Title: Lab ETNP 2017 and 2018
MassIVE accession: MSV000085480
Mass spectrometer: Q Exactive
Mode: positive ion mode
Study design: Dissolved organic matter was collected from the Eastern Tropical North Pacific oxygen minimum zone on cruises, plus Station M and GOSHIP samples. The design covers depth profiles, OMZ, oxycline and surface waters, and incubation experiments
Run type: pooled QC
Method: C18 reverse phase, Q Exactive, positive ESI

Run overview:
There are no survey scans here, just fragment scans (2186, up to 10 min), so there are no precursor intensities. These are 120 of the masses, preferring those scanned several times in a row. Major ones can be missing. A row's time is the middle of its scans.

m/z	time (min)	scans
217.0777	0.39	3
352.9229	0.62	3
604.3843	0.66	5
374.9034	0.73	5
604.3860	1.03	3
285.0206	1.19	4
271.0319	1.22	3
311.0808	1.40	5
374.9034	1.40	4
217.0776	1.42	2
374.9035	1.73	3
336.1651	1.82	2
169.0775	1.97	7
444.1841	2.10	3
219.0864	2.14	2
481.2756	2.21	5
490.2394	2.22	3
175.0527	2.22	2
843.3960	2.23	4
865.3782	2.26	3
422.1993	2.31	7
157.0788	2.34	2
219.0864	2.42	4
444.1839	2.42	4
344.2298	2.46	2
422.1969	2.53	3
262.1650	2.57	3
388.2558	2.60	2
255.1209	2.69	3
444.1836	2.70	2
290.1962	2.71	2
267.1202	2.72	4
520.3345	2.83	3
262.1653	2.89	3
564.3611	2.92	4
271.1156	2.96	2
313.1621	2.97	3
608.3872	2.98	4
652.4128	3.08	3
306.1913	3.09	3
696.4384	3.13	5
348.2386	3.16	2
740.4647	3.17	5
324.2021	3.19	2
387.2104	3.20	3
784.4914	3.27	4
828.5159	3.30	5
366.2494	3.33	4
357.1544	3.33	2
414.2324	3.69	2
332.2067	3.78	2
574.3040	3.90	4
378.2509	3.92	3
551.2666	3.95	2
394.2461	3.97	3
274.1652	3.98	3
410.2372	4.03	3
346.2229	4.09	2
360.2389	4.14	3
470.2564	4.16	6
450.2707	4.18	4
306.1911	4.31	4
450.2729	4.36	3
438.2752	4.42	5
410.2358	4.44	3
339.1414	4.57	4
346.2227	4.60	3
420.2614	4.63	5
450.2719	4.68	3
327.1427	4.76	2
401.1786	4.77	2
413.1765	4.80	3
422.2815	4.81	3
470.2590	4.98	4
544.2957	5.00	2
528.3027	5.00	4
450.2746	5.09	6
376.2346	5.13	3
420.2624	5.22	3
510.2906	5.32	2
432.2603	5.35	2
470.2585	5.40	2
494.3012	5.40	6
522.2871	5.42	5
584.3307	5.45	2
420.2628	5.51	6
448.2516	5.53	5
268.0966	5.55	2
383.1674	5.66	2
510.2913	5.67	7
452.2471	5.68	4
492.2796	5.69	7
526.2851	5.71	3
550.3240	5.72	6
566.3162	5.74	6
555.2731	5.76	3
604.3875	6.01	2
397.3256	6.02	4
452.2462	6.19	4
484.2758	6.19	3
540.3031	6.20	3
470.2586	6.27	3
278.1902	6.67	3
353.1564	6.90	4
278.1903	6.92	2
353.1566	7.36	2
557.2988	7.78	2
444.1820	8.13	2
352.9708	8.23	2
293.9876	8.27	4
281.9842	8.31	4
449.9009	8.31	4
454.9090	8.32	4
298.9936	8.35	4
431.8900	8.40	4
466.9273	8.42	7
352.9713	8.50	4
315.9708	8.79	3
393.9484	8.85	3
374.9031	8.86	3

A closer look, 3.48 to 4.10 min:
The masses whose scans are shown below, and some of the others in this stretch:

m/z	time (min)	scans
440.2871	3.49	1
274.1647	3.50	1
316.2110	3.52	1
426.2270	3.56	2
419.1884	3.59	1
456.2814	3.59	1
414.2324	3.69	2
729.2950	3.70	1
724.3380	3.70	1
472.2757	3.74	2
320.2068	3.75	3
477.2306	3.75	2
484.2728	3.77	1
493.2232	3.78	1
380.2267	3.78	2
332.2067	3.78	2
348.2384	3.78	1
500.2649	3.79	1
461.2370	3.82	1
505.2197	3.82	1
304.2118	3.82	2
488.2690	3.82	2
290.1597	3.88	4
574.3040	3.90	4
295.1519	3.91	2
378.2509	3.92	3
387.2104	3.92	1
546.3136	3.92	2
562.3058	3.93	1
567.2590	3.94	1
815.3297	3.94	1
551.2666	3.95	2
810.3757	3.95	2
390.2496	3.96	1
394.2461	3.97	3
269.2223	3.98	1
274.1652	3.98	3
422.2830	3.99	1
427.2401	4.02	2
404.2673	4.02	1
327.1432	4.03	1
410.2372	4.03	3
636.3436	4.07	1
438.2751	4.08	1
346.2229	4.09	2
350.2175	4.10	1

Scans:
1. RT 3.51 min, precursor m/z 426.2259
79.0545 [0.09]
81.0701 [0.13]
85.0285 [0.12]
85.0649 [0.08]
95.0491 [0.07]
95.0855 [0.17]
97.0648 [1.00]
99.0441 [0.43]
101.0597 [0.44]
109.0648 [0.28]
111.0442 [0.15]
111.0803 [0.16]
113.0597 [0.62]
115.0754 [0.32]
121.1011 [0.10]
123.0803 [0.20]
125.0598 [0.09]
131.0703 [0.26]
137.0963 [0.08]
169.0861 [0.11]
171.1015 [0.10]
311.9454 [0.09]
By mass alone: 171.1015 C9H15O3+, 169.0861 C9H13O3+, 131.0703 C6H11O3+, 125.0598 C7H9O2+, 115.0754 C6H11O2+, 113.0597 C6H9O2+, 111.0803 C7H11O+, 111.0442 C6H7O2+, 109.0648 C7H9O+, 101.0597 C5H9O2+, 99.0441 C5H7O2+, 97.0648 C6H9O+, 95.0855 C7H11+, 95.0491 C6H7O+, 85.0649 C5H9O+, 85.0285 C4H5O2+, 81.0701 C6H9+, 79.0545 C6H7+. Formula candidates: C25H32NO5+, score 0.17.

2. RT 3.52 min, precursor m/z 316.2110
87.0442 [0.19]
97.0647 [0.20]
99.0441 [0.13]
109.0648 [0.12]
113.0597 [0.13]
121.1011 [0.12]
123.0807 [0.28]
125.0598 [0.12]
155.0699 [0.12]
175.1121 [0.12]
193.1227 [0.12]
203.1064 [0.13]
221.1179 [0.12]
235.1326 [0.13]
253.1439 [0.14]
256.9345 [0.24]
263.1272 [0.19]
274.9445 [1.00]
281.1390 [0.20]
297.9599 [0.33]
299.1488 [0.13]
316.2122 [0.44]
By mass alone: 155.0699 C8H11O3+, 125.0598 C7H9O2+, 113.0597 C6H9O2+, 109.0648 C7H9O+, 99.0441 C5H7O2+, 97.0647 C6H9O+, 87.0442 C4H7O2+.

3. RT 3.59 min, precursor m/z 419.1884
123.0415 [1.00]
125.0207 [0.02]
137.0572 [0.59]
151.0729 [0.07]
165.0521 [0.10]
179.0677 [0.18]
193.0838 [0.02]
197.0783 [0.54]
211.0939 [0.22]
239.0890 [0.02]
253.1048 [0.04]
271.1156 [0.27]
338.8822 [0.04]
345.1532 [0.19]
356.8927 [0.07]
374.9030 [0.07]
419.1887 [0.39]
Formula candidates: C17H32NaO10+, score 0.30.

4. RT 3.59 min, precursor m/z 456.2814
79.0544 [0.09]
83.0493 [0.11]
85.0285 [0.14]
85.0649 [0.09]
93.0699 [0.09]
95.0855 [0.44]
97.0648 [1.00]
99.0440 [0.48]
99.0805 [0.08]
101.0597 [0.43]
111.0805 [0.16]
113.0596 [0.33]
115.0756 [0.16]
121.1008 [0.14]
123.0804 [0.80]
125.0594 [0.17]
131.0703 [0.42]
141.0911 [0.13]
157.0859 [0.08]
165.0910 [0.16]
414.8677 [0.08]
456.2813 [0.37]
By mass alone: 157.0859 C8H13O3+, 141.0911 C8H13O2+, 131.0703 C6H11O3+, 125.0594 C7H9O2+, 115.0756 C6H11O2+, 113.0596 C6H9O2+, 111.0805 C7H11O+, 101.0597 C5H9O2+, 99.0805 C6H11O+, 99.0440 C5H7O2+, 97.0648 C6H9O+, 95.0855 C7H11+, 93.0699 C7H9+, 85.0649 C5H9O+, 85.0285 C4H5O2+, 83.0493 C5H7O+, 79.0544 C6H7+.

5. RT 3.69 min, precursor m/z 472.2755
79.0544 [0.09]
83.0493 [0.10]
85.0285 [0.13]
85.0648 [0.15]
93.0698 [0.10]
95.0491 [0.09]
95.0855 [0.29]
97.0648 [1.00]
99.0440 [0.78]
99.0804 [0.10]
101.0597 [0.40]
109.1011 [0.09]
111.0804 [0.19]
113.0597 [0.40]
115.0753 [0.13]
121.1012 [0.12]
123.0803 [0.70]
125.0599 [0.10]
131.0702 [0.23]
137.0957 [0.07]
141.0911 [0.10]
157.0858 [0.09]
Formula candidates: C20H42NO11+, score 0.85. If right, neutral C20H38O11, [M+NH4]+. If C20H42NO11+: fragments: 157.0858 C8H13O3+, 141.0911 C8H13O2+, 131.0702 C6H11O3+, 125.0599 C7H9O2+, 115.0753 C6H11O2+, 113.0597 C6H9O2+, 111.0804 C7H11O+, 109.1011 C8H13+, 101.0597 C5H9O2+, 99.0804 C6H11O+, 99.0440 C5H7O2+, 97.0648 C6H9O+, 95.0855 C7H11+, 95.0491 C6H7O+, 93.0698 C7H9+, 85.0648 C5H9O+, 85.0285 C4H5O2+, 83.0493 C5H7O+, 79.0544 C6H7+.

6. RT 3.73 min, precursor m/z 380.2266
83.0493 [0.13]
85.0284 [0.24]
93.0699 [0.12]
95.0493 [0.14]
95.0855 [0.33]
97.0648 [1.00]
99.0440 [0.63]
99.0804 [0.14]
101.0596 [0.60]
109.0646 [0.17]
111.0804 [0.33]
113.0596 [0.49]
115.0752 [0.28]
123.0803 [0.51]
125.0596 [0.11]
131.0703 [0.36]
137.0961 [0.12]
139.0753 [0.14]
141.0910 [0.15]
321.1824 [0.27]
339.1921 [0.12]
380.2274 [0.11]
Likely formula C17H30O8 ([M+NH4]+, ion C17H34NO8+). Estimated probability 0.92.
Assigned peaks: 83.0493 C5H7O+; 85.0284 C4H5O2+; 93.0699 C7H9+; 95.0493 C6H7O+; 95.0855 C7H11+; 97.0648 C6H9O+; 99.0440 C5H7O2+; 99.0804 C6H11O+; 101.0596 C5H9O2+; 109.0646 C7H9O+; 111.0804 C7H11O+; 113.0596 C6H9O2+; 115.0752 C6H11O2+; 125.0596 C7H9O2+; 131.0703 C6H11O3+; 139.0753 C8H11O2+; 141.0910 C8H13O2+; 380.2274 C17H34NO8+ (precursor)

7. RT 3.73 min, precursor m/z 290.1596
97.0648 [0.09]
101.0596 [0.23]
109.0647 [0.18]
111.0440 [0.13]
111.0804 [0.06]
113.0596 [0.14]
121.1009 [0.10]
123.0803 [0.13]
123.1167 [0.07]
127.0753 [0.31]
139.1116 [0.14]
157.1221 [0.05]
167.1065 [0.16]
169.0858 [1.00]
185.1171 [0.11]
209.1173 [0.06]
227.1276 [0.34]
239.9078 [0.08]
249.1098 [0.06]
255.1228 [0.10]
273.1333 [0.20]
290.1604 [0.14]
Likely formula C13H20O6 ([M+NH4]+, ion C13H24NO6+). Estimated probability 0.89.
Assigned peaks: 97.0648 C6H9O+ (loss of C7H15NO5); 101.0596 C5H9O2+ (loss of C8H15NO4); 109.0647 C7H9O+ (loss of C6H15NO5); 111.0440 C6H7O2+ (loss of C7H17NO4); 111.0804 C7H11O+ (loss of C6H13NO5); 113.0596 C6H9O2+ (loss of C7H15NO4); 123.1167 C9H15+ (loss of C4H9NO6); 127.0753 C7H11O2+ (loss of C6H13NO4); 139.1116 C9H15O+ (loss of C4H9NO5); 157.1221 C9H17O2+ (loss of C4H7NO4); 167.1065 C10H15O2+ (loss of C3H9NO4); 169.0858 C9H13O3+ (loss of C4H11NO3); 185.1171 C10H17O3+ (loss of C3H7NO3); 209.1173 C12H17O3+; 227.1276 C12H19O4+ (loss of CH5NO2); 255.1228 C13H19O5+ (loss of H2O + NH3); 273.1333 C13H21O6+ (loss of NH3); 290.1604 C13H24NO6+ (precursor)
Chance of each structure for C13H20O6 [M+NH4]+: 6,8-dioxotridecanedioic acid, O=C(O)CCCCC(=O)CC(=O)CCCCC(=O)O, p=5%; CCC1CC(=O)OC(C)CC(=O)OC(C)CC(=O)O1, p=3%; CC(C)(CC(=O)CC(=O)CC(C)(C)C(=O)O)C(=O)O (in silico), p=3%; not listed, p=89%

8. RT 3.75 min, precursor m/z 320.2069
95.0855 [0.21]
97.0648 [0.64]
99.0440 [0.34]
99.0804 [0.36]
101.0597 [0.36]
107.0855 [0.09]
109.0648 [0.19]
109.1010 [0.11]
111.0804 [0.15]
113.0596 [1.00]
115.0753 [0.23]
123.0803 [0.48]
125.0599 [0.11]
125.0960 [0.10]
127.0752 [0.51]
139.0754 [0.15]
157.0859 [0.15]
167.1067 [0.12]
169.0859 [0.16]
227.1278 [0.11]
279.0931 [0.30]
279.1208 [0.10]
Likely formula C15H26O6 ([M+NH4]+, ion C15H30NO6+). Estimated probability 0.95.
Assigned peaks: 95.0855 C7H11+; 97.0648 C6H9O+; 99.0440 C5H7O2+; 99.0804 C6H11O+; 101.0597 C5H9O2+; 107.0855 C8H11+; 109.0648 C7H9O+; 109.1010 C8H13+; 111.0804 C7H11O+; 113.0596 C6H9O2+; 115.0753 C6H11O2+; 125.0599 C7H9O2+; 125.0960 C8H13O+ (loss of C7H17NO5); 127.0752 C7H11O2+ (loss of C8H19NO4); 139.0754 C8H11O2+; 157.0859 C8H13O3+ (loss of C7H17NO3); 167.1067 C10H15O2+; 169.0859 C9H13O3+; 227.1278 C12H19O4+
Chance of each structure for C15H26O6 [M+NH4]+: CC1(C)OCC(C2OC(C)(C)OC2C2COC(C)(C)O2)O1, p=21%; not listed, p=79%

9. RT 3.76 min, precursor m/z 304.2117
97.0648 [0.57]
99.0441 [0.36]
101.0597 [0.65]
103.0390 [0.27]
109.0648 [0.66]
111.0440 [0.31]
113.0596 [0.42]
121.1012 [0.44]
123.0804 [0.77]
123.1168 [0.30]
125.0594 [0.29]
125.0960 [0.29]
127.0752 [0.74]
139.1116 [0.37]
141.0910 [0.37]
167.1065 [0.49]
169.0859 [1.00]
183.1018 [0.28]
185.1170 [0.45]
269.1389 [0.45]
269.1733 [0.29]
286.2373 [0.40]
Neutral losses: H2O + NH3 to 269.1733. By mass alone: 141.0910 C8H13O2+, 139.1116 C9H15O+, 127.0752 C7H11O2+, 125.0960 C8H13O+, 123.1168 C9H15+, 113.0596 C6H9O2+, 103.0390 C4H7O3+, 101.0597 C5H9O2+, 99.0441 C5H7O2+, 97.0648 C6H9O+. Formula candidates: C15H30NO5+, score 0.44.

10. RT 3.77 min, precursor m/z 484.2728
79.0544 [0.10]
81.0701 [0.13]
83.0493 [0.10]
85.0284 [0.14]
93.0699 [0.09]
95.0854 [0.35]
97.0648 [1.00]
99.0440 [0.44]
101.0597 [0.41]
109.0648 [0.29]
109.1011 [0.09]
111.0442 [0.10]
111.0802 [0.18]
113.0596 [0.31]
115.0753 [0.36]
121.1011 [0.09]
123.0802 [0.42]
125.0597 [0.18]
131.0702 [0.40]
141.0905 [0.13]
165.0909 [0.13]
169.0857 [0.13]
Tentative composition C21H42NO11+. Estimated probability 0.63.
Assigned peaks: 79.0544 C6H7+; 81.0701 C6H9+; 83.0493 C5H7O+; 85.0284 C4H5O2+; 93.0699 C7H9+; 95.0854 C7H11+; 97.0648 C6H9O+; 99.0440 C5H7O2+; 101.0597 C5H9O2+; 109.0648 C7H9O+; 109.1011 C8H13+; 111.0442 C6H7O2+; 111.0802 C7H11O+; 113.0596 C6H9O2+; 115.0753 C6H11O2+; 125.0597 C7H9O2+; 131.0702 C6H11O3+; 141.0905 C8H13O2+; 165.0909 C10H13O2+; 169.0857 C9H13O3+

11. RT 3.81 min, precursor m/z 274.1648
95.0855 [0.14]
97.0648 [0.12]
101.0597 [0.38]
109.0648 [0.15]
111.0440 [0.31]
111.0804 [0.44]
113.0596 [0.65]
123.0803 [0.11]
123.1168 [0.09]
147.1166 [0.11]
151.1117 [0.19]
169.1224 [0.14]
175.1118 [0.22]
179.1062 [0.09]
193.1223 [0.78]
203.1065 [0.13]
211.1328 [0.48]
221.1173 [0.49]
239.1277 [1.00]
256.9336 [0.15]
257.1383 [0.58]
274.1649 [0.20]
Likely formula C13H20O5 ([M+NH4]+, ion C13H24NO5+). Estimated probability 0.98.
Assigned peaks: 95.0855 C7H11+ (loss of C6H13NO5); 97.0648 C6H9O+ (loss of C7H15NO4); 101.0597 C5H9O2+ (loss of C8H15NO3); 109.0648 C7H9O+ (loss of C6H15NO4); 111.0440 C6H7O2+ (loss of C7H17NO3); 111.0804 C7H11O+ (loss of C6H13NO4); 113.0596 C6H9O2+ (loss of C7H15NO3); 123.1168 C9H15+ (loss of C4H9NO5); 147.1166 C11H15+; 151.1117 C10H15O+ (loss of C3H9NO4); 169.1224 C10H17O2+ (loss of C3H7NO3); 175.1118 C12H15O+; 179.1062 C11H15O2+; 193.1223 C12H17O2+; 203.1065 C13H15O2+; 211.1328 C12H19O3+ (loss of CH5NO2); 221.1173 C13H17O3+ (loss of 2 H2O + NH3); 239.1277 C13H19O4+ (loss of H2O + NH3); 257.1383 C13H21O5+ (loss of NH3); 274.1649 C13H24NO5+ (precursor)
Chance of each structure for C13H20O5 [M+NH4]+: CC1CC(C)(C2OC(=O)C(C)C(O)C2C)OC1=O, p=34%; CC(=O)C1(C)CC2(O)CC(C)(C(C)=O)OC2(C)O1, p=8%; not listed, p=58%

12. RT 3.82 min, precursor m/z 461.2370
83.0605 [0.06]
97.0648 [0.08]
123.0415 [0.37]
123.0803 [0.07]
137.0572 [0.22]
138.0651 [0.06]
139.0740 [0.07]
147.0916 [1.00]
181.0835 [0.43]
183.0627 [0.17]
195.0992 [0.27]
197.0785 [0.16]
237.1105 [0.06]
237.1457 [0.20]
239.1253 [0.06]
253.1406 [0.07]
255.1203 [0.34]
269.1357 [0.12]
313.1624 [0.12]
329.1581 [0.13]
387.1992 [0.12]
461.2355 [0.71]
By mass alone: 147.0916 C9H11N2+, 97.0648 C6H9O+, 83.0605 C4H7N2+. Formula candidates: C21H34N4NaO6+, score 0.09.

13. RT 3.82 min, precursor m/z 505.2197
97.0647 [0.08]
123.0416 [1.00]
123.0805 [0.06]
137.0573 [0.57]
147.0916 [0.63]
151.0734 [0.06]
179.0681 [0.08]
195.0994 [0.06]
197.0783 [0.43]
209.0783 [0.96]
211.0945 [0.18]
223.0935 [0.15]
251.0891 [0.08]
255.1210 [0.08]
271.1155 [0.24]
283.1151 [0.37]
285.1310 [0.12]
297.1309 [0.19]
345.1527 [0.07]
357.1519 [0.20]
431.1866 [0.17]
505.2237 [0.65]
By mass alone: 147.0916 C9H11N2+, 97.0647 C6H9O+.

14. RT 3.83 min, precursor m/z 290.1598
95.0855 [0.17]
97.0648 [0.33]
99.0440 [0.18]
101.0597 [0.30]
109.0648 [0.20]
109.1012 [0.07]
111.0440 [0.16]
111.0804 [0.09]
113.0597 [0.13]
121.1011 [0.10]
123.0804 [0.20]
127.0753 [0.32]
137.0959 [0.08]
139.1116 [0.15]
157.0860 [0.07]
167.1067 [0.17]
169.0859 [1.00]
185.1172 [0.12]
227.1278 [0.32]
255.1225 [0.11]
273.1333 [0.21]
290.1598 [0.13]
Composition C13H24NO6+; not identified further. Estimated probability 0.98.
Assigned peaks: 95.0855 C7H11+ (loss of C6H13NO6); 97.0648 C6H9O+ (loss of C7H15NO5); 99.0440 C5H7O2+ (loss of C8H17NO4); 101.0597 C5H9O2+ (loss of C8H15NO4); 109.0648 C7H9O+ (loss of C6H15NO5); 109.1012 C8H13+ (loss of C5H11NO6); 111.0440 C6H7O2+ (loss of C7H17NO4); 111.0804 C7H11O+ (loss of C6H13NO5); 113.0597 C6H9O2+ (loss of C7H15NO4); 127.0753 C7H11O2+ (loss of C6H13NO4); 139.1116 C9H15O+ (loss of C4H9NO5); 157.0860 C8H13O3+ (loss of C5H11NO3); 167.1067 C10H15O2+ (loss of C3H9NO4); 169.0859 C9H13O3+ (loss of C4H11NO3); 185.1172 C10H17O3+ (loss of C3H7NO3); 227.1278 C12H19O4+ (loss of CH5NO2); 255.1225 C13H19O5+ (loss of H2O + NH3); 273.1333 C13H21O6+ (loss of NH3); 290.1598 C13H24NO6+ (precursor)

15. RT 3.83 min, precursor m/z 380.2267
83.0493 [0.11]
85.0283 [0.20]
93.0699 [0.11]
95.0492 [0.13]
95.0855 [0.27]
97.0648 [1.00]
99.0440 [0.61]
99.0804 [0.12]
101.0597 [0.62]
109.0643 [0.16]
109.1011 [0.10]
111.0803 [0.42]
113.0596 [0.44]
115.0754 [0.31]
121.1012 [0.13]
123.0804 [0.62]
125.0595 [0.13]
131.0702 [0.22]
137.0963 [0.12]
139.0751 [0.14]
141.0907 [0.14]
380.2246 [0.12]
Likely formula C17H30O8 ([M+NH4]+, ion C17H34NO8+). Estimated probability 0.92.
Assigned peaks: 83.0493 C5H7O+; 85.0283 C4H5O2+; 93.0699 C7H9+; 95.0492 C6H7O+; 95.0855 C7H11+; 97.0648 C6H9O+; 99.0440 C5H7O2+; 99.0804 C6H11O+; 101.0597 C5H9O2+; 109.0643 C7H9O+; 109.1011 C8H13+; 111.0803 C7H11O+; 113.0596 C6H9O2+; 115.0754 C6H11O2+; 125.0595 C7H9O2+; 131.0702 C6H11O3+; 139.0751 C8H11O2+; 141.0907 C8H13O2+; 380.2246 C17H34NO8+ (precursor)

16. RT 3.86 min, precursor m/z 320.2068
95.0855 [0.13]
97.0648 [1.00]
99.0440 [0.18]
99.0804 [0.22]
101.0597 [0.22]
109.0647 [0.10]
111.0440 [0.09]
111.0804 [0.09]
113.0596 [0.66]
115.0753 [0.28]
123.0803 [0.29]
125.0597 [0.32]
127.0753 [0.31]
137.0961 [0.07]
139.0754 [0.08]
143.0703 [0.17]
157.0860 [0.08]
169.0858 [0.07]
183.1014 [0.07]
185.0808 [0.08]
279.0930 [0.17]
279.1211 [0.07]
Likely formula C15H26O6 ([M+NH4]+, ion C15H30NO6+). Estimated probability 0.94.
Assigned peaks: 95.0855 C7H11+; 97.0648 C6H9O+; 99.0440 C5H7O2+; 99.0804 C6H11O+; 101.0597 C5H9O2+; 109.0647 C7H9O+; 111.0440 C6H7O2+; 111.0804 C7H11O+; 113.0596 C6H9O2+; 115.0753 C6H11O2+; 125.0597 C7H9O2+; 127.0753 C7H11O2+ (loss of C8H19NO4); 139.0754 C8H11O2+; 143.0703 C7H11O3+ (loss of C8H19NO3); 157.0860 C8H13O3+ (loss of C7H17NO3); 169.0858 C9H13O3+
Chance of each structure for C15H26O6 [M+NH4]+: CC1(C)OCC(C2OC(C)(C)OC2C2COC(C)(C)O2)O1, p=21%; not listed, p=79%

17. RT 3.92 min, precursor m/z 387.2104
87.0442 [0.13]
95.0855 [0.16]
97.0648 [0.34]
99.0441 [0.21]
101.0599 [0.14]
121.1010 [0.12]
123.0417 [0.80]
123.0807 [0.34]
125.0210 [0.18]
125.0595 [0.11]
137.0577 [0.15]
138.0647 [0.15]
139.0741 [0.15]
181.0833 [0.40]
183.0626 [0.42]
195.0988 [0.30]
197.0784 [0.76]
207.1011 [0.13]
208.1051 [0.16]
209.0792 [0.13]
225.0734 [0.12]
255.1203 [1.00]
By mass alone: 125.0595 C7H9O2+, 101.0599 C5H9O2+, 99.0441 C5H7O2+, 97.0648 C6H9O+, 95.0855 C7H11+, 87.0442 C4H7O2+.

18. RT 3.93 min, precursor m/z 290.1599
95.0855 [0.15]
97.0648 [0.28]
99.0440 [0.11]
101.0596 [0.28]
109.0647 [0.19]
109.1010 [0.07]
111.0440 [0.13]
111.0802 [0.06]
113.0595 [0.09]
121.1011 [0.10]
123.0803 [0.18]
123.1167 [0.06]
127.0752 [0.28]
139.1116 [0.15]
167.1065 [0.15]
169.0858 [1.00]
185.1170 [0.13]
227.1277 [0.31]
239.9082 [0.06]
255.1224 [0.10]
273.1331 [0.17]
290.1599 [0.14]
Composition C13H24NO6+; not identified further. Estimated probability 0.99.
Assigned peaks: 95.0855 C7H11+ (loss of C6H13NO6); 97.0648 C6H9O+ (loss of C7H15NO5); 99.0440 C5H7O2+ (loss of C8H17NO4); 101.0596 C5H9O2+ (loss of C8H15NO4); 109.0647 C7H9O+ (loss of C6H15NO5); 109.1010 C8H13+ (loss of C5H11NO6); 111.0440 C6H7O2+ (loss of C7H17NO4); 111.0802 C7H11O+ (loss of C6H13NO5); 113.0595 C6H9O2+ (loss of C7H15NO4); 123.1167 C9H15+ (loss of C4H9NO6); 127.0752 C7H11O2+ (loss of C6H13NO4); 139.1116 C9H15O+ (loss of C4H9NO5); 167.1065 C10H15O2+ (loss of C3H9NO4); 169.0858 C9H13O3+ (loss of C4H11NO3); 185.1170 C10H17O3+ (loss of C3H7NO3); 227.1277 C12H19O4+ (loss of CH5NO2); 255.1224 C13H19O5+ (loss of H2O + NH3); 273.1331 C13H21O6+ (loss of NH3); 290.1599 C13H24NO6+ (precursor)

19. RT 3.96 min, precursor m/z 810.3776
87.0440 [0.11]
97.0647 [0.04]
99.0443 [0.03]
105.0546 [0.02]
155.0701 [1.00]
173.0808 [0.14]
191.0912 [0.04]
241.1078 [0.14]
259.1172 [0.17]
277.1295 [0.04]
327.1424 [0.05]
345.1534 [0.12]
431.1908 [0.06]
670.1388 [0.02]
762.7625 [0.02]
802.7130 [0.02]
Likely formula C36H56O19 ([M+NH4]+, ion C36H60NO19+). Estimated probability 0.96.
Assigned peaks: 87.0440 C4H7O2+; 155.0701 C8H11O3+; 173.0808 C8H13O4+; 241.1078 C12H17O5+; 259.1172 C12H19O6+; 345.1534 C16H25O8+; 431.1908 C20H31O10+
Chance of each structure for C36H56O19 [M+NH4]+: CC(O)CC(=O)OC(C)CC(=O)OC(C)CC(=O)OC(C)CC(=O)OC(C)CC(=O)OC(C)CC(=O)OC(C)CC(=O)OC(C)CC(=O)OC(C)CC(=O)O, p=53%; not listed, p=47%

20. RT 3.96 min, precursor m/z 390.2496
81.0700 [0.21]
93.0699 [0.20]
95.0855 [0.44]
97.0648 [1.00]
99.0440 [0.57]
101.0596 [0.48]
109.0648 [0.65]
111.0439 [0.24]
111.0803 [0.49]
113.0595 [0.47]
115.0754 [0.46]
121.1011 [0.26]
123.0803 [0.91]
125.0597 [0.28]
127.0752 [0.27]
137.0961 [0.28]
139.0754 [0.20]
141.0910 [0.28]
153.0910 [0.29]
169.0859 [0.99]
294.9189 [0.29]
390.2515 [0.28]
Likely formula C19H32O7 ([M+NH4]+, ion C19H36NO7+). Estimated probability 0.78.
Assigned peaks: 81.0700 C6H9+; 93.0699 C7H9+; 95.0855 C7H11+; 97.0648 C6H9O+; 99.0440 C5H7O2+; 101.0596 C5H9O2+; 109.0648 C7H9O+; 111.0439 C6H7O2+; 111.0803 C7H11O+; 113.0595 C6H9O2+; 115.0754 C6H11O2+; 125.0597 C7H9O2+; 127.0752 C7H11O2+; 139.0754 C8H11O2+; 141.0910 C8H13O2+; 153.0910 C9H13O2+; 169.0859 C9H13O3+; 390.2515 C19H36NO7+ (precursor)

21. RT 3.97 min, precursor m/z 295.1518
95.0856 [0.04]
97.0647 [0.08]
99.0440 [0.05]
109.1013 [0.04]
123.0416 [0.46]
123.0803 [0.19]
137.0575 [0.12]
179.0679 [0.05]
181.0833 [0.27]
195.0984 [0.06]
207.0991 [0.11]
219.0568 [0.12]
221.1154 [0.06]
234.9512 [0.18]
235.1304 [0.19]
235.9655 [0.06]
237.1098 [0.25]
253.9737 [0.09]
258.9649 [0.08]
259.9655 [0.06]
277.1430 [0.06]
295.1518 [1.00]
Tentative composition C14H24NaO5+. Estimated probability 0.64.
Assigned peaks: 95.0856 C7H11+; 97.0647 C6H9O+ (loss of C8H15NaO4); 99.0440 C5H7O2+ (loss of C9H17NaO3); 109.1013 C8H13+ (loss of C6H11NaO5); 137.0575 C6H10NaO2+ (loss of C8H14O3); 179.0679 C8H12NaO3+ (loss of C6H12O2); 181.0833 C8H14NaO3+ (loss of C6H10O2); 195.0984 C9H16NaO3+ (loss of C5H8O2); 207.0991 C10H16NaO3+ (loss of C4H8O2); 221.1154 C11H18NaO3+ (loss of C3H6O2); 235.1304 C12H20NaO3+ (loss of C2H4O2); 237.1098 C11H18NaO4+ (loss of C3H6O); 295.1518 C14H24NaO5+ (precursor)

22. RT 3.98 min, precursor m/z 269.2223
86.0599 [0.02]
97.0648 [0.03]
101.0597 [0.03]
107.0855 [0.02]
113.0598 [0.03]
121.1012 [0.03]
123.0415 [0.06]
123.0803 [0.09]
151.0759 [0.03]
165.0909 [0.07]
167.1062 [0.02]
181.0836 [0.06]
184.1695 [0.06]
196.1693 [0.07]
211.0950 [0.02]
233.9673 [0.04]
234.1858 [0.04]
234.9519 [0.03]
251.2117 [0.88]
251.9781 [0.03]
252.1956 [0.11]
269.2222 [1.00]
Composition C15H29N2O2+; not identified further. Estimated probability 0.92.
Assigned peaks: 184.1695 C11H22NO+ (loss of C4H7NO); 196.1693 C12H22NO+ (loss of C3H7NO); 234.1858 C15H24NO+ (loss of H2O + NH3); 251.2117 C15H27N2O+ (loss of H2O); 252.1956 C15H26NO2+ (loss of NH3); 269.2222 C15H29N2O2+ (precursor)

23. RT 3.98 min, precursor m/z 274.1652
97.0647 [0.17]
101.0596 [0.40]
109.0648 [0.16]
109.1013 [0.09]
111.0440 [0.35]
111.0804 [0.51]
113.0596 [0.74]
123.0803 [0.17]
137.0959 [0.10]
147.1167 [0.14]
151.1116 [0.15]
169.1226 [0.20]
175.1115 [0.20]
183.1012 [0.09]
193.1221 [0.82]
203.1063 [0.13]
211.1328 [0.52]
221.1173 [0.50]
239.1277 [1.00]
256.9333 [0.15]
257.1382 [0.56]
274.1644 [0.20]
Composition C13H24NO5+; not identified further. Estimated probability 1.00.
Assigned peaks: 97.0647 C6H9O+ (loss of C7H15NO4); 101.0596 C5H9O2+ (loss of C8H15NO3); 109.0648 C7H9O+ (loss of C6H15NO4); 109.1013 C8H13+ (loss of C5H11NO5); 111.0440 C6H7O2+ (loss of C7H17NO3); 111.0804 C7H11O+ (loss of C6H13NO4); 113.0596 C6H9O2+ (loss of C7H15NO3); 147.1167 C11H15+; 151.1116 C10H15O+ (loss of C3H9NO4); 169.1226 C10H17O2+ (loss of C3H7NO3); 175.1115 C12H15O+; 183.1012 C10H15O3+ (loss of C3H9NO2); 193.1221 C12H17O2+; 203.1063 C13H15O2+; 211.1328 C12H19O3+ (loss of CH5NO2); 221.1173 C13H17O3+ (loss of 2 H2O + NH3); 239.1277 C13H19O4+ (loss of H2O + NH3); 257.1382 C13H21O5+ (loss of NH3); 274.1644 C13H24NO5+ (precursor)

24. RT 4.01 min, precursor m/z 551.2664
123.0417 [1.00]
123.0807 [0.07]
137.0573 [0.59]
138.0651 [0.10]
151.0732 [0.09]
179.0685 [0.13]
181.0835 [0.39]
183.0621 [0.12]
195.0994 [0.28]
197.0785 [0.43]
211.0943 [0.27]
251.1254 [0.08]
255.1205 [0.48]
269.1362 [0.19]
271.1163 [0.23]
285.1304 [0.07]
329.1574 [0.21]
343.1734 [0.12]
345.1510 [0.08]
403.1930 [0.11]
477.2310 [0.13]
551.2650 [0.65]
Unknown.

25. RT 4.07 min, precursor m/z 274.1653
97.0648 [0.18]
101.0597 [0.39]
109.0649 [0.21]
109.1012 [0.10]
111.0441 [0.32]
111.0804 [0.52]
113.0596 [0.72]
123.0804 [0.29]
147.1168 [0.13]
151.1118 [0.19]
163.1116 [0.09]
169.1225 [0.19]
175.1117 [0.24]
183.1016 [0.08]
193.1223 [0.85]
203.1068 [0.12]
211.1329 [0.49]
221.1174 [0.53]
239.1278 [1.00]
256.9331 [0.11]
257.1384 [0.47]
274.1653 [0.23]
Composition C13H24NO5+; not identified further. Estimated probability 1.00.
Assigned peaks: 97.0648 C6H9O+ (loss of C7H15NO4); 101.0597 C5H9O2+ (loss of C8H15NO3); 109.0649 C7H9O+ (loss of C6H15NO4); 109.1012 C8H13+ (loss of C5H11NO5); 111.0441 C6H7O2+ (loss of C7H17NO3); 111.0804 C7H11O+ (loss of C6H13NO4); 113.0596 C6H9O2+ (loss of C7H15NO3); 147.1168 C11H15+; 151.1118 C10H15O+ (loss of C3H9NO4); 163.1116 C11H15O+; 169.1225 C10H17O2+ (loss of C3H7NO3); 175.1117 C12H15O+; 183.1016 C10H15O3+ (loss of C3H9NO2); 193.1223 C12H17O2+; 203.1068 C13H15O2+; 211.1329 C12H19O3+ (loss of CH5NO2); 221.1174 C13H17O3+ (loss of 2 H2O + NH3); 239.1278 C13H19O4+ (loss of H2O + NH3); 257.1384 C13H21O5+ (loss of NH3); 274.1653 C13H24NO5+ (precursor)

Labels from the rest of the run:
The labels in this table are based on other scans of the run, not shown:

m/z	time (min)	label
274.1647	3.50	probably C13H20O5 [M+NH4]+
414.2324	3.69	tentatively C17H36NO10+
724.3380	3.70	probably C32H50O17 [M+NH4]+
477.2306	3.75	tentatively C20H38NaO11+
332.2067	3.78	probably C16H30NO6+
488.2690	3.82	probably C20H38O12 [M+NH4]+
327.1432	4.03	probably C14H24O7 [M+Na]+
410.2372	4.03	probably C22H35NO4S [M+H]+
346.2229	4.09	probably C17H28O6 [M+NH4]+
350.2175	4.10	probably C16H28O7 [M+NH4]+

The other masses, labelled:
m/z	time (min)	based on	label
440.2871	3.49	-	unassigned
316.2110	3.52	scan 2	unassigned
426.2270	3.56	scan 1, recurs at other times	unassigned (perhaps background, or a peak's tail)
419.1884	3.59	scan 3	unassigned
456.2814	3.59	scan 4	unassigned
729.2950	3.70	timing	probably [M+Na]+ of the molecule that gives 724.3380 (C32H50O17)
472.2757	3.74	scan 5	unassigned
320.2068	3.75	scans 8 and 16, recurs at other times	probably C15H26O6 [M+NH4]+ (perhaps background, or a peak's tail)
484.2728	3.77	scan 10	tentatively C21H42NO11+
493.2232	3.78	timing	probably [M+Na]+ of the molecule that gives 488.2690 (C20H38O12)
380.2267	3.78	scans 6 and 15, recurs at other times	probably C17H30O8 [M+NH4]+ (perhaps background, or a peak's tail)
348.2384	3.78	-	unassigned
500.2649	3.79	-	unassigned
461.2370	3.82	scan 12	unassigned
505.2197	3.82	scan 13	unassigned
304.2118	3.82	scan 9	unassigned
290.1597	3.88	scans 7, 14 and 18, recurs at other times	probably C13H20O6 [M+NH4]+ (perhaps background, or a peak's tail)
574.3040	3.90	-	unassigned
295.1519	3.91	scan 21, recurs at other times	tentatively C14H24NaO5+ (perhaps background, or a peak's tail)
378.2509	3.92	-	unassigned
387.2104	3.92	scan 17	unassigned
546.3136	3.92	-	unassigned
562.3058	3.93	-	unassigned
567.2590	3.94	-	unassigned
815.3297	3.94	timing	probably [M+Na]+ of the molecule that gives 810.3757 (C36H56O19)
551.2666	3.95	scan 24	unassigned
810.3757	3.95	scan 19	probably C36H56O19 [M+NH4]+
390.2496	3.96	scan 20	probably C19H32O7 [M+NH4]+
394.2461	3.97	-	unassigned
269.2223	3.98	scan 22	C15H29N2O2+
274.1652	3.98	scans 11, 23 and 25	probably C13H20O5 [M+NH4]+
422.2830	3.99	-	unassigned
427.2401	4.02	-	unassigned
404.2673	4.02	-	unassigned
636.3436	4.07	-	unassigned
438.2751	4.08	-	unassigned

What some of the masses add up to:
- At 3.70 min, 2 masses probably come from one molecule, C32H50O17: 724.3380 [M+NH4]+ and 729.2950 [M+Na]+.
- At 3.82 min, 2 masses probably come from one molecule, C20H38O12: 488.2690 [M+NH4]+ and 493.2232 [M+Na]+.
- At 3.95 min, 2 masses probably come from one molecule, C36H56O19: 810.3757 [M+NH4]+ and 815.3297 [M+Na]+.